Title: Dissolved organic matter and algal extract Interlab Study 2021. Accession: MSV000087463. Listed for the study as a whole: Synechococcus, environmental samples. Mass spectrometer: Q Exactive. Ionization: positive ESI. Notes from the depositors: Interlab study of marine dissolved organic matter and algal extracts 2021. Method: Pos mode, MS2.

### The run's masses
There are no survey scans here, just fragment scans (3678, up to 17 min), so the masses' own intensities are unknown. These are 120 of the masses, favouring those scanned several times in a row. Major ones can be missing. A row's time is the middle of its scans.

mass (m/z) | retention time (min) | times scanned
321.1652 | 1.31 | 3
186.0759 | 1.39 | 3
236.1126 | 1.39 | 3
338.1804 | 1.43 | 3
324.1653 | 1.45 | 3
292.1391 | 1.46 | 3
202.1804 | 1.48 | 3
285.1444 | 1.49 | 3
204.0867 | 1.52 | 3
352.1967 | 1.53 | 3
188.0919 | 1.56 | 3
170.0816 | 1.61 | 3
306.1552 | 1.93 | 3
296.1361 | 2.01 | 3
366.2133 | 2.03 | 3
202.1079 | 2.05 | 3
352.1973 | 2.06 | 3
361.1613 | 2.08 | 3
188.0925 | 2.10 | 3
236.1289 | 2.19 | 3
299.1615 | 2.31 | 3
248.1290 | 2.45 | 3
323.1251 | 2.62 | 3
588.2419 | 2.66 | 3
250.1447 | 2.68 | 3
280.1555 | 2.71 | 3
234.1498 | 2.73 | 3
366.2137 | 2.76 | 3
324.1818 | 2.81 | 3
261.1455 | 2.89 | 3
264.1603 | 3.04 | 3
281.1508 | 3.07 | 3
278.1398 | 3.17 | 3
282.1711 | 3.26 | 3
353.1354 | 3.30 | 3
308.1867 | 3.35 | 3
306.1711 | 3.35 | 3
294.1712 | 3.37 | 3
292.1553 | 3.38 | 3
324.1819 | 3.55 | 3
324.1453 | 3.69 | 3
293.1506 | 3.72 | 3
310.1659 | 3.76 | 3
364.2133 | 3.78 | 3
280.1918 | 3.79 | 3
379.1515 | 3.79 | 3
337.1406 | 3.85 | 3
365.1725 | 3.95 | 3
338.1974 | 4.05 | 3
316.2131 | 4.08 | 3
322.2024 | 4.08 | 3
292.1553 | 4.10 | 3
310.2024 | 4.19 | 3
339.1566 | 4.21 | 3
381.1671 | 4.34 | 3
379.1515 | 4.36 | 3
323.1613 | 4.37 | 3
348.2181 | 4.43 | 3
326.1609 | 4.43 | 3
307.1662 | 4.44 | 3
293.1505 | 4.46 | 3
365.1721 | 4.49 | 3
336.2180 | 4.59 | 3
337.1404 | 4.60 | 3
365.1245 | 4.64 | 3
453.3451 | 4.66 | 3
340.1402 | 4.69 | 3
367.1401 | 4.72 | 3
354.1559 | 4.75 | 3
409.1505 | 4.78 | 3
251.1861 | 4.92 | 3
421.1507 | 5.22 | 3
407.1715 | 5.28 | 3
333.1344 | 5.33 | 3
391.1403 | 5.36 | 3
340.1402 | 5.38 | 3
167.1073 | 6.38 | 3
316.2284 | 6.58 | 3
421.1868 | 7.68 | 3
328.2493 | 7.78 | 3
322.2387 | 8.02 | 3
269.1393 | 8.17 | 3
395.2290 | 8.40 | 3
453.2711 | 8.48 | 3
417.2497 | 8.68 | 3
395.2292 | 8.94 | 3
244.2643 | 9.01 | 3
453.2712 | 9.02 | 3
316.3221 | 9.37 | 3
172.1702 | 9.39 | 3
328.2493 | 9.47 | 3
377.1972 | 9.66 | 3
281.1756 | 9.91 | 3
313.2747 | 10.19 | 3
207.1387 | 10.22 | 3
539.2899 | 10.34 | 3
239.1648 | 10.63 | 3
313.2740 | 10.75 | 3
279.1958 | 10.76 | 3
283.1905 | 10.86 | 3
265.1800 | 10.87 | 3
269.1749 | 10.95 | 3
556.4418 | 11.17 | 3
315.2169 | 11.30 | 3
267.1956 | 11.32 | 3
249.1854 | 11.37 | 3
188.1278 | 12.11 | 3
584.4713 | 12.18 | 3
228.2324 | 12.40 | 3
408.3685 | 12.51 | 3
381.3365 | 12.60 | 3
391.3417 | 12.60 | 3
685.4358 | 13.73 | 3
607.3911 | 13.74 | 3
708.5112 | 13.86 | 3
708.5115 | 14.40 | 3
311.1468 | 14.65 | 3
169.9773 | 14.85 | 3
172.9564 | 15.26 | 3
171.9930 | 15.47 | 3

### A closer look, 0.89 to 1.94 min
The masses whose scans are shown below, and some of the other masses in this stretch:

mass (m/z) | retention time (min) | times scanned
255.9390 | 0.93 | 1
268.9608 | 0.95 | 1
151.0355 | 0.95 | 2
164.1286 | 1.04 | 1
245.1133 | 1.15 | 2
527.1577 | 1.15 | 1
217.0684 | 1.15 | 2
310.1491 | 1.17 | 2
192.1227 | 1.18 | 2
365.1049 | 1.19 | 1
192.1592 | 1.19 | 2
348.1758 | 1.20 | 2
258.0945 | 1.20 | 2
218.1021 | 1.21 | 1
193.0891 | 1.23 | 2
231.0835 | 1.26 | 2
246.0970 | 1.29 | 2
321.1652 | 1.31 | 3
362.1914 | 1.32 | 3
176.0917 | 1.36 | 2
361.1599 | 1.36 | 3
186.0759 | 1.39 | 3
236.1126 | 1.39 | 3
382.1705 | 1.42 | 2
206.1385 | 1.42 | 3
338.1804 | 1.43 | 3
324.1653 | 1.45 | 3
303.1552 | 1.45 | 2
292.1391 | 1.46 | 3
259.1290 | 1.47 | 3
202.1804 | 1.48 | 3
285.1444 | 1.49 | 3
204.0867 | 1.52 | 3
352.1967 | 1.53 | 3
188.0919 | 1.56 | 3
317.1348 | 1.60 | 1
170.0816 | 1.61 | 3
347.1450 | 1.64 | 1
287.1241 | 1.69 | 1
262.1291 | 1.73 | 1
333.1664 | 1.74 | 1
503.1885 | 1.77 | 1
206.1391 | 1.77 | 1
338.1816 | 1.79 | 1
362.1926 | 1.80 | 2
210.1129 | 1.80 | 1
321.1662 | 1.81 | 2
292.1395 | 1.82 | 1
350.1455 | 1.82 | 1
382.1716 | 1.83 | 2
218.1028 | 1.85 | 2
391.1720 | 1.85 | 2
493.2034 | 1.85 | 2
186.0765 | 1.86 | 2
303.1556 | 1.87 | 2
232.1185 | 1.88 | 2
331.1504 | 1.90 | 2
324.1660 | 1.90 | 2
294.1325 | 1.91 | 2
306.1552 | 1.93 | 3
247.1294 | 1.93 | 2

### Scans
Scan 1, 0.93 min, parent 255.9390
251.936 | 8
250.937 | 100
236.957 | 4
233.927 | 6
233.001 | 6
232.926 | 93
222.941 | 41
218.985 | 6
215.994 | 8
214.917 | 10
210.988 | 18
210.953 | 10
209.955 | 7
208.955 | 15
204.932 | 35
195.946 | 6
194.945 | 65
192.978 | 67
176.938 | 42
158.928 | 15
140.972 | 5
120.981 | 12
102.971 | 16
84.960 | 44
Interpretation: Likely inorganic or metal-containing ion. (p = 0.80)

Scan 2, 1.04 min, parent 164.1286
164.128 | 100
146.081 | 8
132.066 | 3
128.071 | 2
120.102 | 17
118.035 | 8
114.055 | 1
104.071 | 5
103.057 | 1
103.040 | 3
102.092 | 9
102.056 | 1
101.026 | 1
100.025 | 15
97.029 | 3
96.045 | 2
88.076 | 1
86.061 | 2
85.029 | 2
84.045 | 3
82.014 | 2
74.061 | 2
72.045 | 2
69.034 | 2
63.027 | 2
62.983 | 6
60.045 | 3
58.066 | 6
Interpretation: C7H18NO3+; most likely C7H18NO3 as [M]+. No structure assigned.

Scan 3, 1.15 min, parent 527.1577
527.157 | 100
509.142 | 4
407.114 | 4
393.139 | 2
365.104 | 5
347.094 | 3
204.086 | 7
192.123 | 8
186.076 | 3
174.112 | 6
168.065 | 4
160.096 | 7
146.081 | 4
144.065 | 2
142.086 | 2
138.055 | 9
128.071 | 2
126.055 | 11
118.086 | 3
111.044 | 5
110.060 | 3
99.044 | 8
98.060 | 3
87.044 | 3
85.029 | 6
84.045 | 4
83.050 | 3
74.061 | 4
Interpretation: Precursor loses C6H10O5 to 365.104, C6H12O6 to 347.094. By mass alone: 146.081 C6H12NO3+, 118.086 C5H12NO2+, 87.044 C4H7O2+, 85.029 C4H5O2+, 84.045 C4H6NO+, 74.061 C3H8NO+. Possible markers: 84.045 (glutamate or glutamine fragment).

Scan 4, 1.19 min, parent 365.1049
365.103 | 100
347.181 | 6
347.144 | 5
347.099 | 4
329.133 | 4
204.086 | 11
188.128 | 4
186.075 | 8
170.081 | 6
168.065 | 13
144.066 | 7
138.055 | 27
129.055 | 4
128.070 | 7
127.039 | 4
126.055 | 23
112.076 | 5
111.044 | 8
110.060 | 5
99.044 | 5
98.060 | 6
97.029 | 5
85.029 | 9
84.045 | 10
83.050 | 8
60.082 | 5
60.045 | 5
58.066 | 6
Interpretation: By mass alone: 144.066 C6H10NO3+, 85.029 C4H5O2+, 84.045 C4H6NO+, 60.082 C3H10N+, 60.045 C2H6NO+, 58.066 C3H8N+. Possible markers: 85.029 (the acylcarnitine marker), 84.045 (glutamate or glutamine fragment).

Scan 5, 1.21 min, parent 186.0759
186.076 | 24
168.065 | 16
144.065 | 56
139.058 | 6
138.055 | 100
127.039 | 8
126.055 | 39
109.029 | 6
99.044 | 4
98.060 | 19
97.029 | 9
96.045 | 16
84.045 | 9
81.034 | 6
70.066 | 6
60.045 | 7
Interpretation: The ion is C8H12NO4+. (p = 1.00). Class: Organooxygen compounds.
Assigned peaks:
60.045: C2H6NO+ loss of C6H6O3
70.066: C4H8N+ loss of C4H4O4
81.034: C5H5O+ loss of C3H7NO3
84.045: C4H6NO+ loss of C4H6O3
96.045: C5H6NO+ loss of C3H6O3
97.029: C5H5O2+ loss of C3H7NO2
98.060: C5H8NO+ loss of C3H4O3
99.044: C5H7O2+ loss of C3H5NO2
109.029: C6H5O2+ loss of C2H7NO2
126.055: C6H8NO2+ loss of C2H4O2
127.039: C6H7O3+ loss of C2H5NO
138.055: C7H8NO2+ loss of CH4O2
144.065: C6H10NO3+ loss of C2H2O
168.065: C8H10NO3+ loss of H2O
186.076: C8H12NO4+ (precursor)

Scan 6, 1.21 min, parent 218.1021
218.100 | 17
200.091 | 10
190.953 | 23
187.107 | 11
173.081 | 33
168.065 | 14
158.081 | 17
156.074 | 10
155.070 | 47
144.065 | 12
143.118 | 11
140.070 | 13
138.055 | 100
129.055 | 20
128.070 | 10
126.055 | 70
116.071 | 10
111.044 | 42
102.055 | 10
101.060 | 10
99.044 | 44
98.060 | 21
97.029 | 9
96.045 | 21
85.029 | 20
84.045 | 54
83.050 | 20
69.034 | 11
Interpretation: The ion is C9H16NO5+. (p = 1.00).
Assigned peaks:
69.034: C4H5O+ loss of C5H11NO4
83.050: C5H7O+ loss of C4H9NO4
84.045: C4H6NO+ loss of C5H10O4
85.029: C4H5O2+ loss of C5H11NO3
96.045: C5H6NO+ loss of C4H10O4
97.029: C5H5O2+ loss of C4H11NO3
98.060: C5H8NO+ loss of C4H8O4
99.044: C5H7O2+ loss of C4H9NO3
101.060: C5H9O2+ loss of C4H7NO3
102.055: C4H8NO2+ loss of C5H8O3
111.044: C6H7O2+ loss of C3H9NO3
116.071: C5H10NO2+ loss of C4H6O3
126.055: C6H8NO2+ loss of C3H8O3
128.070: C6H10NO2+ loss of C3H6O3
129.055: C6H9O3+ loss of C3H7NO2
138.055: C7H8NO2+
144.065: C6H10NO3+ loss of C3H6O2
155.070: C8H11O3+ loss of CH5NO2
158.081: C7H12NO3+ loss of C2H4O2
173.081: C8H13O4+ loss of CH3NO

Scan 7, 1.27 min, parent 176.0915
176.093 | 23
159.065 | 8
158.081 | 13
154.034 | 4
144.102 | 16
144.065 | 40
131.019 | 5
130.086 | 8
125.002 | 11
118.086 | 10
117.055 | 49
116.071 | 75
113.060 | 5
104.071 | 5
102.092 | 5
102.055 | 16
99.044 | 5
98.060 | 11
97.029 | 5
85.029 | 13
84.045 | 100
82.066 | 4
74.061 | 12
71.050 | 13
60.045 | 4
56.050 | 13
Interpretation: The ion is C7H14NO4+. (p = 1.00). Class: Carboxylic acids and derivatives.
Assigned peaks:
56.050: C3H6N+ loss of C4H8O4
60.045: C2H6NO+ loss of C5H8O3
71.050: C4H7O+ loss of C3H7NO3
74.061: C3H8NO+ loss of C4H6O3
82.066: C5H8N+ loss of C2H6O4
84.045: C4H6NO+ loss of C3H8O3
85.029: C4H5O2+ loss of C3H9NO2
97.029: C5H5O2+
98.060: C5H8NO+ loss of C2H6O3
99.044: C5H7O2+ loss of C2H7NO2
102.055: C4H8NO2+ loss of C3H6O2
102.092: C5H12NO+ loss of C2H2O3
104.071: C4H10NO2+ loss of C3H4O2
113.060: C6H9O2+ loss of CH5NO2
116.071: C5H10NO2+ loss of C2H4O2
117.055: C5H9O3+ loss of C2H5NO
118.086: C5H12NO2+ loss of C2H2O2
130.086: C6H12NO2+ loss of CH2O2
144.065: C6H10NO3+ loss of CH4O
158.081: C7H12NO3+ loss of H2O
159.065: C7H11O4+ loss of NH3
176.093: C7H14NO4+ (precursor)

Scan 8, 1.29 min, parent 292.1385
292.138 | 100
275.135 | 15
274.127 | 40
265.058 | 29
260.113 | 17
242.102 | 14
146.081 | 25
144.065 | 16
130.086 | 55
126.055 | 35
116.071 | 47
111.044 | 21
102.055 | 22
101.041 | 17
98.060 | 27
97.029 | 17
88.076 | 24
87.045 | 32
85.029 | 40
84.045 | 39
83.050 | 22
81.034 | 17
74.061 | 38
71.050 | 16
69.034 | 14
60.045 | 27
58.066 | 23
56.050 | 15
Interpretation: Precursor loses H2O to 274.127, CH4O to 260.113, C6H10O4 to 146.081, C6H10O5 to 130.086. By mass alone: 146.081 C6H12NO3+, 116.071 C5H10NO2+, 102.055 C4H8NO2+, 88.076 C4H10NO+, 87.045 C4H7O2+, 85.029 C4H5O2+, 84.045 C4H6NO+, 74.061 C3H8NO+, 69.034 C4H5O+, 60.045 C2H6NO+, 58.066 C3H8N+, 56.050 C3H6N+. Possible markers: 84.045 (glutamate or glutamine fragment). Tentative formulas, best first: C16H22NO2S+, score 0.13.

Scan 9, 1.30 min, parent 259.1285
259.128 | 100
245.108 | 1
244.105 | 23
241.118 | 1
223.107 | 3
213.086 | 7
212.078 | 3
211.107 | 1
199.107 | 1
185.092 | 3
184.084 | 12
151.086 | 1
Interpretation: C11H19N2O5+; most likely C11H18N2O5 as [M+H]+. No structure assigned. (p = 1.00).
Assigned peaks:
151.086: C8H11N2O+ loss of C3H8O4
184.084: C8H12N2O3+•
199.107: C9H15N2O3+ loss of C2H4O2
241.118: C11H17N2O4+ loss of H2O
244.105: C10H16N2O5+•
259.128: C11H19N2O5+ (precursor)
Possible structures for C11H18N2O5 [M+H]+ (probability):
aplysiapalythine C, CN=C1CC(O)(CO)CC(NCC(=O)O)=C1OC (29%)
COC1=C(NC=C(O)CO)CC(O)(CO)CC1=N (in silico) (6%)
other (65%)

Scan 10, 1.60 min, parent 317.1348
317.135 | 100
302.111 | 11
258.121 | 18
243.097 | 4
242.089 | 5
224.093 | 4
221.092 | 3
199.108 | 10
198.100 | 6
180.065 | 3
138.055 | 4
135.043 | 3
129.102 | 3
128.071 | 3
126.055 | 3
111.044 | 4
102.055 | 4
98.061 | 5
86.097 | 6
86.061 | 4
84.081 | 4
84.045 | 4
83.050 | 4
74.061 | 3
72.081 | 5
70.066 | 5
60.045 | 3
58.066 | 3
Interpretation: C13H21N2O7+; most likely C13H20N2O7 as [M+H]+. No structure assigned. (p = 0.95).
Assigned peaks:
58.066: C3H8N+
60.045: C2H6NO+
70.066: C4H8N+
72.081: C4H10N+
74.061: C3H8NO+
83.050: C5H7O+
84.045: C4H6NO+
84.081: C5H10N+
86.061: C4H8NO+
86.097: C5H12N+
98.061: C5H8NO+
102.055: C4H8NO2+
111.044: C6H7O2+
126.055: C6H8NO2+ loss of C7H13NO5
128.071: C6H10NO2+ loss of C7H11NO5
129.102: C6H13N2O+ loss of C7H8O6
138.055: C7H8NO2+ loss of C6H13NO5
180.065: C9H10NO3+ loss of C4H11NO4
198.100: C9H14N2O3+•
199.108: C9H15N2O3+ loss of C4H6O4
221.092: C11H13N2O3+
224.093: C11H14NO4+ loss of C2H7NO3
242.089: C10H14N2O5+•
258.121: C11H18N2O5+•
302.111: C12H18N2O7+•
317.135: C13H21N2O7+ (precursor)

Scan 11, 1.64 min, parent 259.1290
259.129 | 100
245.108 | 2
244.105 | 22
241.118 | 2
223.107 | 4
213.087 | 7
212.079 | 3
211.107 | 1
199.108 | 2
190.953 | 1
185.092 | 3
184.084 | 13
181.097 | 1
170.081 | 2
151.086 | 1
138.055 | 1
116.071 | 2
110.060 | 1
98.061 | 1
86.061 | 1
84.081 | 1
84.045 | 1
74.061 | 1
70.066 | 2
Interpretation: The ion is C11H19N2O5+. (p = 1.00).
Assigned peaks:
70.066: C4H8N+ loss of C7H11NO5
74.061: C3H8NO+ loss of C8H11NO4
84.045: C4H6NO+ loss of C7H13NO4
84.081: C5H10N+ loss of C6H9NO5
86.061: C4H8NO+ loss of C7H11NO4
98.061: C5H8NO+ loss of C6H11NO4
110.060: C6H8NO+ loss of C5H11NO4
116.071: C5H10NO2+ loss of C6H9NO3
138.055: C7H8NO2+ loss of C4H11NO3
151.086: C8H11N2O+ loss of C3H8O4
170.081: C8H12NO3+ loss of C3H7NO2
181.097: C9H13N2O2+ loss of C2H6O3
184.084: C8H12N2O3+•
185.092: C8H13N2O3+ loss of C3H6O2
199.108: C9H15N2O3+ loss of C2H4O2
211.107: C10H15N2O3+ loss of CH4O2
212.079: C9H12N2O4+•
213.087: C9H13N2O4+ loss of C2H6O
223.107: C11H15N2O3+ loss of 2 H2O
241.118: C11H17N2O4+ loss of H2O
244.105: C10H16N2O5+•
259.129: C11H19N2O5+ (precursor)

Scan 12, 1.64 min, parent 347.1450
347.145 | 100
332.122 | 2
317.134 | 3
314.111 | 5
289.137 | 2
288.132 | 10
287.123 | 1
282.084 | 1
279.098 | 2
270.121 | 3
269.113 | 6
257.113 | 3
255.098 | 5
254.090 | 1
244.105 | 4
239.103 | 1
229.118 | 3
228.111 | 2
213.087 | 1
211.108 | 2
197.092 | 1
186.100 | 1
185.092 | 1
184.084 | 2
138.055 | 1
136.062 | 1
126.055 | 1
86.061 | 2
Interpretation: C14H23N2O8+; most likely C14H22N2O8 as [M+H]+. No structure assigned. (p = 0.96). Class: Carboxylic acids and derivatives.
Assigned peaks:
86.061: C4H8NO+
126.055: C6H8NO2+
136.062: C4H10NO4+
138.055: C7H8NO2+
184.084: C8H12N2O3+•
185.092: C8H13N2O3+ loss of C6H10O5
197.092: C9H13N2O3+ loss of C5H10O5
211.108: C10H15N2O3+ loss of C4H8O5
213.087: C9H13N2O4+ loss of C5H10O4
228.111: C10H16N2O4+•
229.118: C10H17N2O4+ loss of C4H6O4
239.103: C11H15N2O4+ loss of C3H8O4
244.105: C7H18NO8+ loss of C7H5N
254.090: C8H16NO8+ loss of C6H7N
255.098: C11H15N2O5+ loss of C3H8O3
257.113: C11H17N2O5+ loss of C3H6O3
269.113: C12H17N2O5+ loss of C2H6O3
270.121: C9H20NO8+ loss of C5H3N
279.098: C13H15N2O5+
282.084: C12H14N2O6+•
287.123: C12H19N2O6+ loss of C2H4O2
288.132: C12H20N2O6+•
314.111: C13H18N2O7+•
317.134: C13H21N2O7+ loss of CH2O
332.122: C13H20N2O8+•
347.145: C14H23N2O8+ (precursor)
Possible structures for C14H22N2O8 [M+H]+ (probability):
Porphyra-334, COC1=C(NC(C(=O)O)C(C)O)CC(O)(CO)CC1=NCC(=O)O (12%)
other (88%)

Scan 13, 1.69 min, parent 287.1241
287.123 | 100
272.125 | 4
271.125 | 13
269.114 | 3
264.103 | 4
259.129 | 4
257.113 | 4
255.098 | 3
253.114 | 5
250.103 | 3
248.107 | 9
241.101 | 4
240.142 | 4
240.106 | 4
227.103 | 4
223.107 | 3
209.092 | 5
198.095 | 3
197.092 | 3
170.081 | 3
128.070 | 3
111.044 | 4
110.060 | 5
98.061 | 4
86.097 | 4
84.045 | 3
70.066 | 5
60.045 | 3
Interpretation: Precursor loses CO to 259.129, CH2O to 257.113, C2H4O2 to 227.103, C8H13NO5 to 84.045. By mass alone: 86.097 C5H12N+, 84.045 C4H6NO+, 70.066 C4H8N+, 60.045 C2H6NO+. Possible markers: 86.097 (leucine or isoleucine immonium), 84.045 (glutamate or glutamine fragment), 70.066 (proline immonium).

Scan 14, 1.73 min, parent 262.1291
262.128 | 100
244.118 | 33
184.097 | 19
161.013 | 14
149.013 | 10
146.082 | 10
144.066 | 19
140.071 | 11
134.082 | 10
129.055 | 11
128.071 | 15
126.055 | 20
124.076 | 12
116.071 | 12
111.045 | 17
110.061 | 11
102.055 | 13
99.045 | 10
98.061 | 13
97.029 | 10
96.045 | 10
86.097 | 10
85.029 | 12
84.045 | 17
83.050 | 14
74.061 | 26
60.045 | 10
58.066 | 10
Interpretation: The ion is C11H20NO6+. (p = 0.99).
Assigned peaks:
58.066: C3H8N+
60.045: C2H6NO+
74.061: C3H8NO+ loss of C8H12O5
83.050: C5H7O+ loss of C6H13NO5
84.045: C4H6NO+ loss of C7H14O5
85.029: C4H5O2+ loss of C7H15NO4
86.097: C5H12N+ loss of C6H8O6
96.045: C5H6NO+ loss of C6H14O5
97.029: C5H5O2+ loss of C6H15NO4
98.061: C5H8NO+ loss of C6H12O5
99.045: C5H7O2+ loss of C6H13NO4
102.055: C4H8NO2+ loss of C7H12O4
110.061: C6H8NO+ loss of C5H12O5
111.045: C6H7O2+ loss of C5H13NO4
116.071: C5H10NO2+ loss of C6H10O4
124.076: C7H10NO+ loss of C4H10O5
126.055: C6H8NO2+ loss of C5H12O4
128.071: C6H10NO2+ loss of C5H10O4
129.055: C6H9O3+ loss of C5H11NO3
134.082: C5H12NO3+ loss of C6H8O3
140.071: C7H10NO2+ loss of C4H10O4
144.066: C6H10NO3+ loss of C5H10O3
146.082: C6H12NO3+ loss of C5H8O3
184.097: C9H14NO3+ loss of C2H6O3
244.118: C11H18NO5+ loss of H2O
262.128: C11H20NO6+ (precursor)

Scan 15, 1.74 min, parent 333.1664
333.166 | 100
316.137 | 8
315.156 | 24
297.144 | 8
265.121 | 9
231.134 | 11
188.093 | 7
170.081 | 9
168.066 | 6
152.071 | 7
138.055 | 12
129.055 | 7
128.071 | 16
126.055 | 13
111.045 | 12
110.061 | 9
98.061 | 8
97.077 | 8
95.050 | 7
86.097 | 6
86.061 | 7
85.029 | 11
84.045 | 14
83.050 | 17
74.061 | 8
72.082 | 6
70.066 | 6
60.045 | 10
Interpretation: C14H25N2O7+; most likely C14H24N2O7 as [M+H]+. No structure assigned. (p = 0.77).
Assigned peaks:
60.045: C2H6NO+
70.066: C4H8N+
72.082: C4H10N+
74.061: C3H8NO+
83.050: C5H7O+
84.045: C4H6NO+
85.029: C4H5O2+
86.061: C4H8NO+
86.097: C5H12N+
95.050: C6H7O+
97.077: C5H9N2+
98.061: C5H8NO+
110.061: C6H8NO+
111.045: C6H7O2+
126.055: C6H8NO2+
128.071: C6H10NO2+
129.055: C6H9O3+
138.055: C7H8NO2+ loss of C7H17NO5
152.071: C8H10NO2+ loss of C6H15NO5
168.066: C8H10NO3+ loss of C6H15NO4
170.081: C8H12NO3+ loss of C6H13NO4
188.093: C8H14NO4+ loss of C6H11NO3
231.134: C10H19N2O4+ loss of C4H6O3
265.121: C13H17N2O4+
297.144: C14H21N2O5+ loss of 2 H2O
315.156: C14H23N2O6+ loss of H2O
333.166: C14H25N2O7+ (precursor)

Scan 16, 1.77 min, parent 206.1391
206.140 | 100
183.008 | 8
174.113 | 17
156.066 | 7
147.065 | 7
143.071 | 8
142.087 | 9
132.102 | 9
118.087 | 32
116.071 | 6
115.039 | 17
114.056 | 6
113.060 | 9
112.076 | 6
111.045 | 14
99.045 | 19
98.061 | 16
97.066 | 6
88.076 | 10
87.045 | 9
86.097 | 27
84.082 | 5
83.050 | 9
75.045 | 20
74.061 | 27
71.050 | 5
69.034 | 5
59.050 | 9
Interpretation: The ion is C9H20NO4+. (p = 0.99).
Assigned peaks:
59.050: C3H7O+ loss of C6H13NO3
69.034: C4H5O+
71.050: C4H7O+ loss of C5H13NO3
74.061: C3H8NO+ loss of C6H12O3
75.045: C3H7O2+ loss of C6H13NO2
83.050: C5H7O+
84.082: C5H10N+ loss of C4H10O4
86.097: C5H12N+ loss of C4H8O4
87.045: C4H7O2+ loss of C5H13NO2
88.076: C4H10NO+ loss of C5H10O3
97.066: C6H9O+
98.061: C5H8NO+
99.045: C5H7O2+
111.045: C6H7O2+
112.076: C6H10NO+
113.060: C6H9O2+
116.071: C5H10NO2+ loss of C4H10O2
118.087: C5H12NO2+ loss of C4H8O2
132.102: C6H14NO2+ loss of C3H6O2
142.087: C7H12NO2+
143.071: C7H11O3+
147.065: C6H11O4+ loss of C3H9N
174.113: C8H16NO3+ loss of CH4O
206.140: C9H20NO4+ (precursor)

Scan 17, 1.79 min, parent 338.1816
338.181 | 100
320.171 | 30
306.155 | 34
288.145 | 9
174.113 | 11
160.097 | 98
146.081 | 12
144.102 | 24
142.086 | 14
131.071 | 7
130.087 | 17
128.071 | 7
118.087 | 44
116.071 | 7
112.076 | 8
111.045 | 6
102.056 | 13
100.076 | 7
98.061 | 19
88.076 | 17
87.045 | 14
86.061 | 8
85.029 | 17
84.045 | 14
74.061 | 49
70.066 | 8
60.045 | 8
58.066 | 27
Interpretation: The ion is C14H28NO8+. (p = 1.00). Class: Organooxygen compounds.
Assigned peaks:
58.066: C3H8N+
60.045: C2H6NO+
70.066: C4H8N+
74.061: C3H8NO+
84.045: C4H6NO+
85.029: C4H5O2+
86.061: C4H8NO+
87.045: C4H7O2+
88.076: C4H10NO+
98.061: C5H8NO+
100.076: C5H10NO+
102.056: C4H8NO2+
111.045: C6H7O2+
112.076: C6H10NO+
116.071: C5H10NO2+
118.087: C5H12NO2+
128.071: C6H10NO2+
130.087: C6H12NO2+
131.071: C6H11O3+
142.086: C7H12NO2+ loss of C7H16O6
144.102: C7H14NO2+ loss of C7H14O6
146.081: C6H12NO3+ loss of C8H16O5
160.097: C7H14NO3+ loss of C7H14O5
174.113: C8H16NO3+ loss of C6H12O5
288.145: C13H22NO6+
306.155: C13H24NO7+ loss of CH4O
320.171: C14H26NO7+ loss of H2O
338.181: C14H28NO8+ (precursor)

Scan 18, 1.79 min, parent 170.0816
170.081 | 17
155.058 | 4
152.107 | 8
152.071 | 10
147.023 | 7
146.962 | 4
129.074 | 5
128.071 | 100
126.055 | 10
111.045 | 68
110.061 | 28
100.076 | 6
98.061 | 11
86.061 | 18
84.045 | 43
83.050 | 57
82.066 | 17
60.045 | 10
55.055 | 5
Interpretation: The ion is C8H12NO3+. (p = 1.00).
Assigned peaks:
55.055: C4H7+ loss of C4H5NO3
60.045: C2H6NO+ loss of C6H6O2
82.066: C5H8N+ loss of C3H4O3
83.050: C5H7O+ loss of C3H5NO2
84.045: C4H6NO+ loss of C4H6O2
86.061: C4H8NO+ loss of C4H4O2
98.061: C5H8NO+ loss of C3H4O2
100.076: C5H10NO+ loss of C3H2O2
110.061: C6H8NO+ loss of C2H4O2
111.045: C6H7O2+ loss of C2H5NO
126.055: C6H8NO2+ loss of C2H4O
128.071: C6H10NO2+ loss of C2H2O
152.071: C8H10NO2+ loss of H2O
170.081: C8H12NO3+ (precursor)

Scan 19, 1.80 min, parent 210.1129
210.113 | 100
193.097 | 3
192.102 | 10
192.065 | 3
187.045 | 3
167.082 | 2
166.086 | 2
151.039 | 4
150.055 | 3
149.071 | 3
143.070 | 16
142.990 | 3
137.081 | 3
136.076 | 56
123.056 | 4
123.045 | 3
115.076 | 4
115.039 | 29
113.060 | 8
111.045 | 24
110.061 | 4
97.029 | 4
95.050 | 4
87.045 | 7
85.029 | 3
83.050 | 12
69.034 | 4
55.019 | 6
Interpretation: C11H16NO3+; most likely C11H15NO3 as [M+H]+. No structure assigned. (p = 0.78).
Assigned peaks:
55.019: C3H3O+ loss of C8H13NO2
69.034: C4H5O+ loss of C7H11NO2
83.050: C5H7O+ loss of C6H9NO2
85.029: C4H5O2+ loss of C7H11NO
87.045: C4H7O2+ loss of C7H9NO
95.050: C6H7O+ loss of C5H9NO2
97.029: C5H5O2+ loss of C6H11NO
110.061: C6H8NO+ loss of C5H8O2
111.045: C6H7O2+ loss of C5H9NO
113.060: C6H9O2+ loss of C5H7NO
115.039: C5H7O3+ loss of C6H9N
115.076: C6H11O2+ loss of C5H5NO
123.045: C7H7O2+ loss of C4H9NO
136.076: C8H10NO+ loss of C3H6O2
143.070: C7H11O3+ loss of C4H5N
150.055: C8H8NO2+ loss of C3H8O
151.039: C8H7O3+ loss of C3H9N
166.086: C9H12NO2+ loss of C2H4O
192.102: C11H14NO2+ loss of H2O
210.113: C11H16NO3+ (precursor)

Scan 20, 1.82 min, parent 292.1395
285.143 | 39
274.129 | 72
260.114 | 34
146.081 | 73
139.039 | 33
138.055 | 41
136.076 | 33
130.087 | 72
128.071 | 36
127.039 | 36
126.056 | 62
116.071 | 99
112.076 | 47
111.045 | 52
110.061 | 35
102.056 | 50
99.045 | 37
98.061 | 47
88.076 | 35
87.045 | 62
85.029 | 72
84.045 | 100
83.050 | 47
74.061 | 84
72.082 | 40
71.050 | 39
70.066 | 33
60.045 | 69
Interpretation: The ion is C12H22NO7+. (p = 0.99).
Assigned peaks:
60.045: C2H6NO+
70.066: C4H8N+
71.050: C4H7O+
72.082: C4H10N+
74.061: C3H8NO+
83.050: C5H7O+
84.045: C4H6NO+
85.029: C4H5O2+
87.045: C4H7O2+
88.076: C4H10NO+
98.061: C5H8NO+ loss of C7H14O6
99.045: C5H7O2+ loss of C7H15NO5
102.056: C4H8NO2+ loss of C8H14O5
110.061: C6H8NO+ loss of C6H14O6
111.045: C6H7O2+ loss of C6H15NO5
112.076: C6H10NO+ loss of C6H12O6
116.071: C5H10NO2+ loss of C7H12O5
126.056: C6H8NO2+ loss of C6H14O5
127.039: C6H7O3+ loss of C6H15NO4
128.071: C6H10NO2+ loss of C6H12O5
130.087: C6H12NO2+ loss of C6H10O5
136.076: C8H10NO+
138.055: C7H8NO2+
139.039: C7H7O3+
146.081: C6H12NO3+ loss of C6H10O4
260.114: C11H18NO6+ loss of CH4O
274.129: C12H20NO6+ loss of H2O

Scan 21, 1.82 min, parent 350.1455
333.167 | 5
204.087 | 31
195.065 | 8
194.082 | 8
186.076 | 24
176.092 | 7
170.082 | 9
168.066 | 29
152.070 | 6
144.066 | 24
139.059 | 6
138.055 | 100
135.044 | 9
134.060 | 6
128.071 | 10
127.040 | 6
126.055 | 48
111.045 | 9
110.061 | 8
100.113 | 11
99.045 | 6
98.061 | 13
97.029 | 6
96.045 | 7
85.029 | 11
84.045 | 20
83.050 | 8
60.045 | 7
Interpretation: The ion is C14H24NO9+. (p = 1.00).
Assigned peaks:
60.045: C2H6NO+
83.050: C5H7O+
84.045: C4H6NO+
85.029: C4H5O2+
96.045: C5H6NO+
97.029: C5H5O2+
98.061: C5H8NO+
99.045: C5H7O2+
100.113: C6H14N+
110.061: C6H8NO+
111.045: C6H7O2+
126.055: C6H8NO2+
127.040: C6H7O3+
128.071: C6H10NO2+
134.060: C8H8NO+
135.044: C8H7O2+
138.055: C7H8NO2+
144.066: C6H10NO3+
152.070: C8H10NO2+ loss of C6H14O7
168.066: C8H10NO3+ loss of C6H14O6
170.082: C8H12NO3+ loss of C6H12O6
176.092: C7H14NO4+ loss of C7H10O5
186.076: C8H12NO4+ loss of C6H12O5
204.087: C8H14NO5+ loss of C6H10O4

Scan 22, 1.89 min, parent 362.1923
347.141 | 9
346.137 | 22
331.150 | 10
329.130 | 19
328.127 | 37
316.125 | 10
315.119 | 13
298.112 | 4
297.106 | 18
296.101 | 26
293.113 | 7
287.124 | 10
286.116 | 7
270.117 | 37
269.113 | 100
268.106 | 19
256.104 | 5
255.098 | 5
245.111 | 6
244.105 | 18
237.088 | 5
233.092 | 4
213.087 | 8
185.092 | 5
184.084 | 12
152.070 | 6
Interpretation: Likely calcium adduct ion: CaC15H34N2O3S+. (p = 0.67)

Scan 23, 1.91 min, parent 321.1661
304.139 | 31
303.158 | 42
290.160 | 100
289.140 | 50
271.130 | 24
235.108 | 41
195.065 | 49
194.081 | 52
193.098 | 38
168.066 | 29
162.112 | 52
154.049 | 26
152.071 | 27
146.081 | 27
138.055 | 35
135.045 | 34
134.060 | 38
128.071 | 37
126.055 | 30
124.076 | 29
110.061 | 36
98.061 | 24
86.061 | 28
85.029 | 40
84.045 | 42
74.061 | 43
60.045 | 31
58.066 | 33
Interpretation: C13H25N2O7+; most likely C13H24N2O7 as [M+H]+. No structure assigned. (p = 0.90).
Assigned peaks:
58.066: C3H8N+
60.045: C2H6NO+
74.061: C3H8NO+
84.045: C4H6NO+
85.029: C4H5O2+
86.061: C4H8NO+
98.061: C5H8NO+
110.061: C6H8NO+
124.076: C7H10NO+ loss of C6H15NO6
126.055: C6H8NO2+ loss of C7H17NO5
128.071: C6H10NO2+ loss of C7H15NO5
134.060: C8H8NO+
135.045: C8H7O2+
138.055: C7H8NO2+
146.081: C6H12NO3+ loss of C7H13NO4
152.071: C8H10NO2+
154.049: C7H8NO3+
162.112: C7H16NO3+ loss of C6H9NO4
168.066: C8H10NO3+
193.098: C10H13N2O2+
194.081: C10H12NO3+
195.065: C10H11O4+
235.108: C12H15N2O3+
271.130: C12H19N2O5+
289.140: C12H21N2O6+ loss of CH4O
303.158: C13H23N2O6+ loss of H2O
304.139: C13H22NO7+ loss of NH3

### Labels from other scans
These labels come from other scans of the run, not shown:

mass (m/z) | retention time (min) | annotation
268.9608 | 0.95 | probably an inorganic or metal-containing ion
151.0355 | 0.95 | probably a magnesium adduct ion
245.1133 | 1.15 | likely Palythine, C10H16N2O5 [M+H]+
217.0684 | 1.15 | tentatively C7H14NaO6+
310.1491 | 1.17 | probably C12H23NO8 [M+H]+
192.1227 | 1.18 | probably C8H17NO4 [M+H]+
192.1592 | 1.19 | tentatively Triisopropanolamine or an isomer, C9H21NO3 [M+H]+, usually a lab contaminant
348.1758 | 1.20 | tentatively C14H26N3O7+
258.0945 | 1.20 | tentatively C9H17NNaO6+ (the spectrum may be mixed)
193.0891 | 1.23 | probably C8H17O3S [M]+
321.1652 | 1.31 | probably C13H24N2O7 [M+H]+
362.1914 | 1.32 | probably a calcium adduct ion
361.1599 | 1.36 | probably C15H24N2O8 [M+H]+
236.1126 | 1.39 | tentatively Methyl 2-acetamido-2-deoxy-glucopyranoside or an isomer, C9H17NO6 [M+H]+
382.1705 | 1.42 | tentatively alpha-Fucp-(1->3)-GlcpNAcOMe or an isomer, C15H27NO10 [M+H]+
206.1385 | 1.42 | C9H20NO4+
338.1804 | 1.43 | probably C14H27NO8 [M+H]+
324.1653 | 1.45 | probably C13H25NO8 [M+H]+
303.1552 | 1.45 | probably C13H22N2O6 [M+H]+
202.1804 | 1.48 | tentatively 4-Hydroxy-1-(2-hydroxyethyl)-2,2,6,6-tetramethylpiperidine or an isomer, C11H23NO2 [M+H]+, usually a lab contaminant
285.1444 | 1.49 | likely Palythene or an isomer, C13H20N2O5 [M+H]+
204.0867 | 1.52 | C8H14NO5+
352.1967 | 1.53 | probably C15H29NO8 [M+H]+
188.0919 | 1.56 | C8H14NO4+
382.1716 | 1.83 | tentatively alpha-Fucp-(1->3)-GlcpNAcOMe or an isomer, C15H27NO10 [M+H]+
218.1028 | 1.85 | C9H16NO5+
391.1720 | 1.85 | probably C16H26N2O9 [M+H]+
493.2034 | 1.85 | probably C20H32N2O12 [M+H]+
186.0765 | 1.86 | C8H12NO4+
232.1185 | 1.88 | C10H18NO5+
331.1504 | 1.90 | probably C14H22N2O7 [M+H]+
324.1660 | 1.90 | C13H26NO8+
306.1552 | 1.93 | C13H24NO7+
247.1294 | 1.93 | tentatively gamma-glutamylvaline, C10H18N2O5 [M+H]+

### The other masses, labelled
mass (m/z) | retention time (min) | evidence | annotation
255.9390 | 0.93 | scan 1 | probably an inorganic or metal-containing ion
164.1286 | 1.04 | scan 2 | probably C7H18NO3 [M]+
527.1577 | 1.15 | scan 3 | unknown
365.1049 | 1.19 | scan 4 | unknown
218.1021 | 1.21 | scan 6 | C9H16NO5+
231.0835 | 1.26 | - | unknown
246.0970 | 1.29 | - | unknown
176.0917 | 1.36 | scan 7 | C7H14NO4+
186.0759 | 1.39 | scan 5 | C8H12NO4+
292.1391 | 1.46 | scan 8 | unknown
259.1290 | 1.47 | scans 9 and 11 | probably C11H18N2O5 [M+H]+
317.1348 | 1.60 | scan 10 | probably C13H20N2O7 [M+H]+
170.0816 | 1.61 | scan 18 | C8H12NO3+
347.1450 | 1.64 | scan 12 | probably C14H22N2O8 [M+H]+
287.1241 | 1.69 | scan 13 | unknown
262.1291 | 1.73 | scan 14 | C11H20NO6+
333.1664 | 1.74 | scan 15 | probably C14H24N2O7 [M+H]+
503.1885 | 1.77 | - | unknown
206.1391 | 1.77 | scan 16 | C9H20NO4+
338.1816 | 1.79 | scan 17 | C14H28NO8+
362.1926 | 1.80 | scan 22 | probably a calcium adduct ion
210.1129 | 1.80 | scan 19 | probably C11H15NO3 [M+H]+
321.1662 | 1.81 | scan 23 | probably C13H24N2O7 [M+H]+
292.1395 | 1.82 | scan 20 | C12H22NO7+
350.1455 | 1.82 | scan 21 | C14H24NO9+
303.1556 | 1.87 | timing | probably [M+H-H2O]+ of the molecule that gives 321.1662 (C13H24N2O7)
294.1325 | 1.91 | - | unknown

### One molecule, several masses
- At 1.81 min, 2 masses probably come from one molecule, C13H24N2O7: 321.1662 [M+H]+ and 303.1556 [M+H-H2O]+.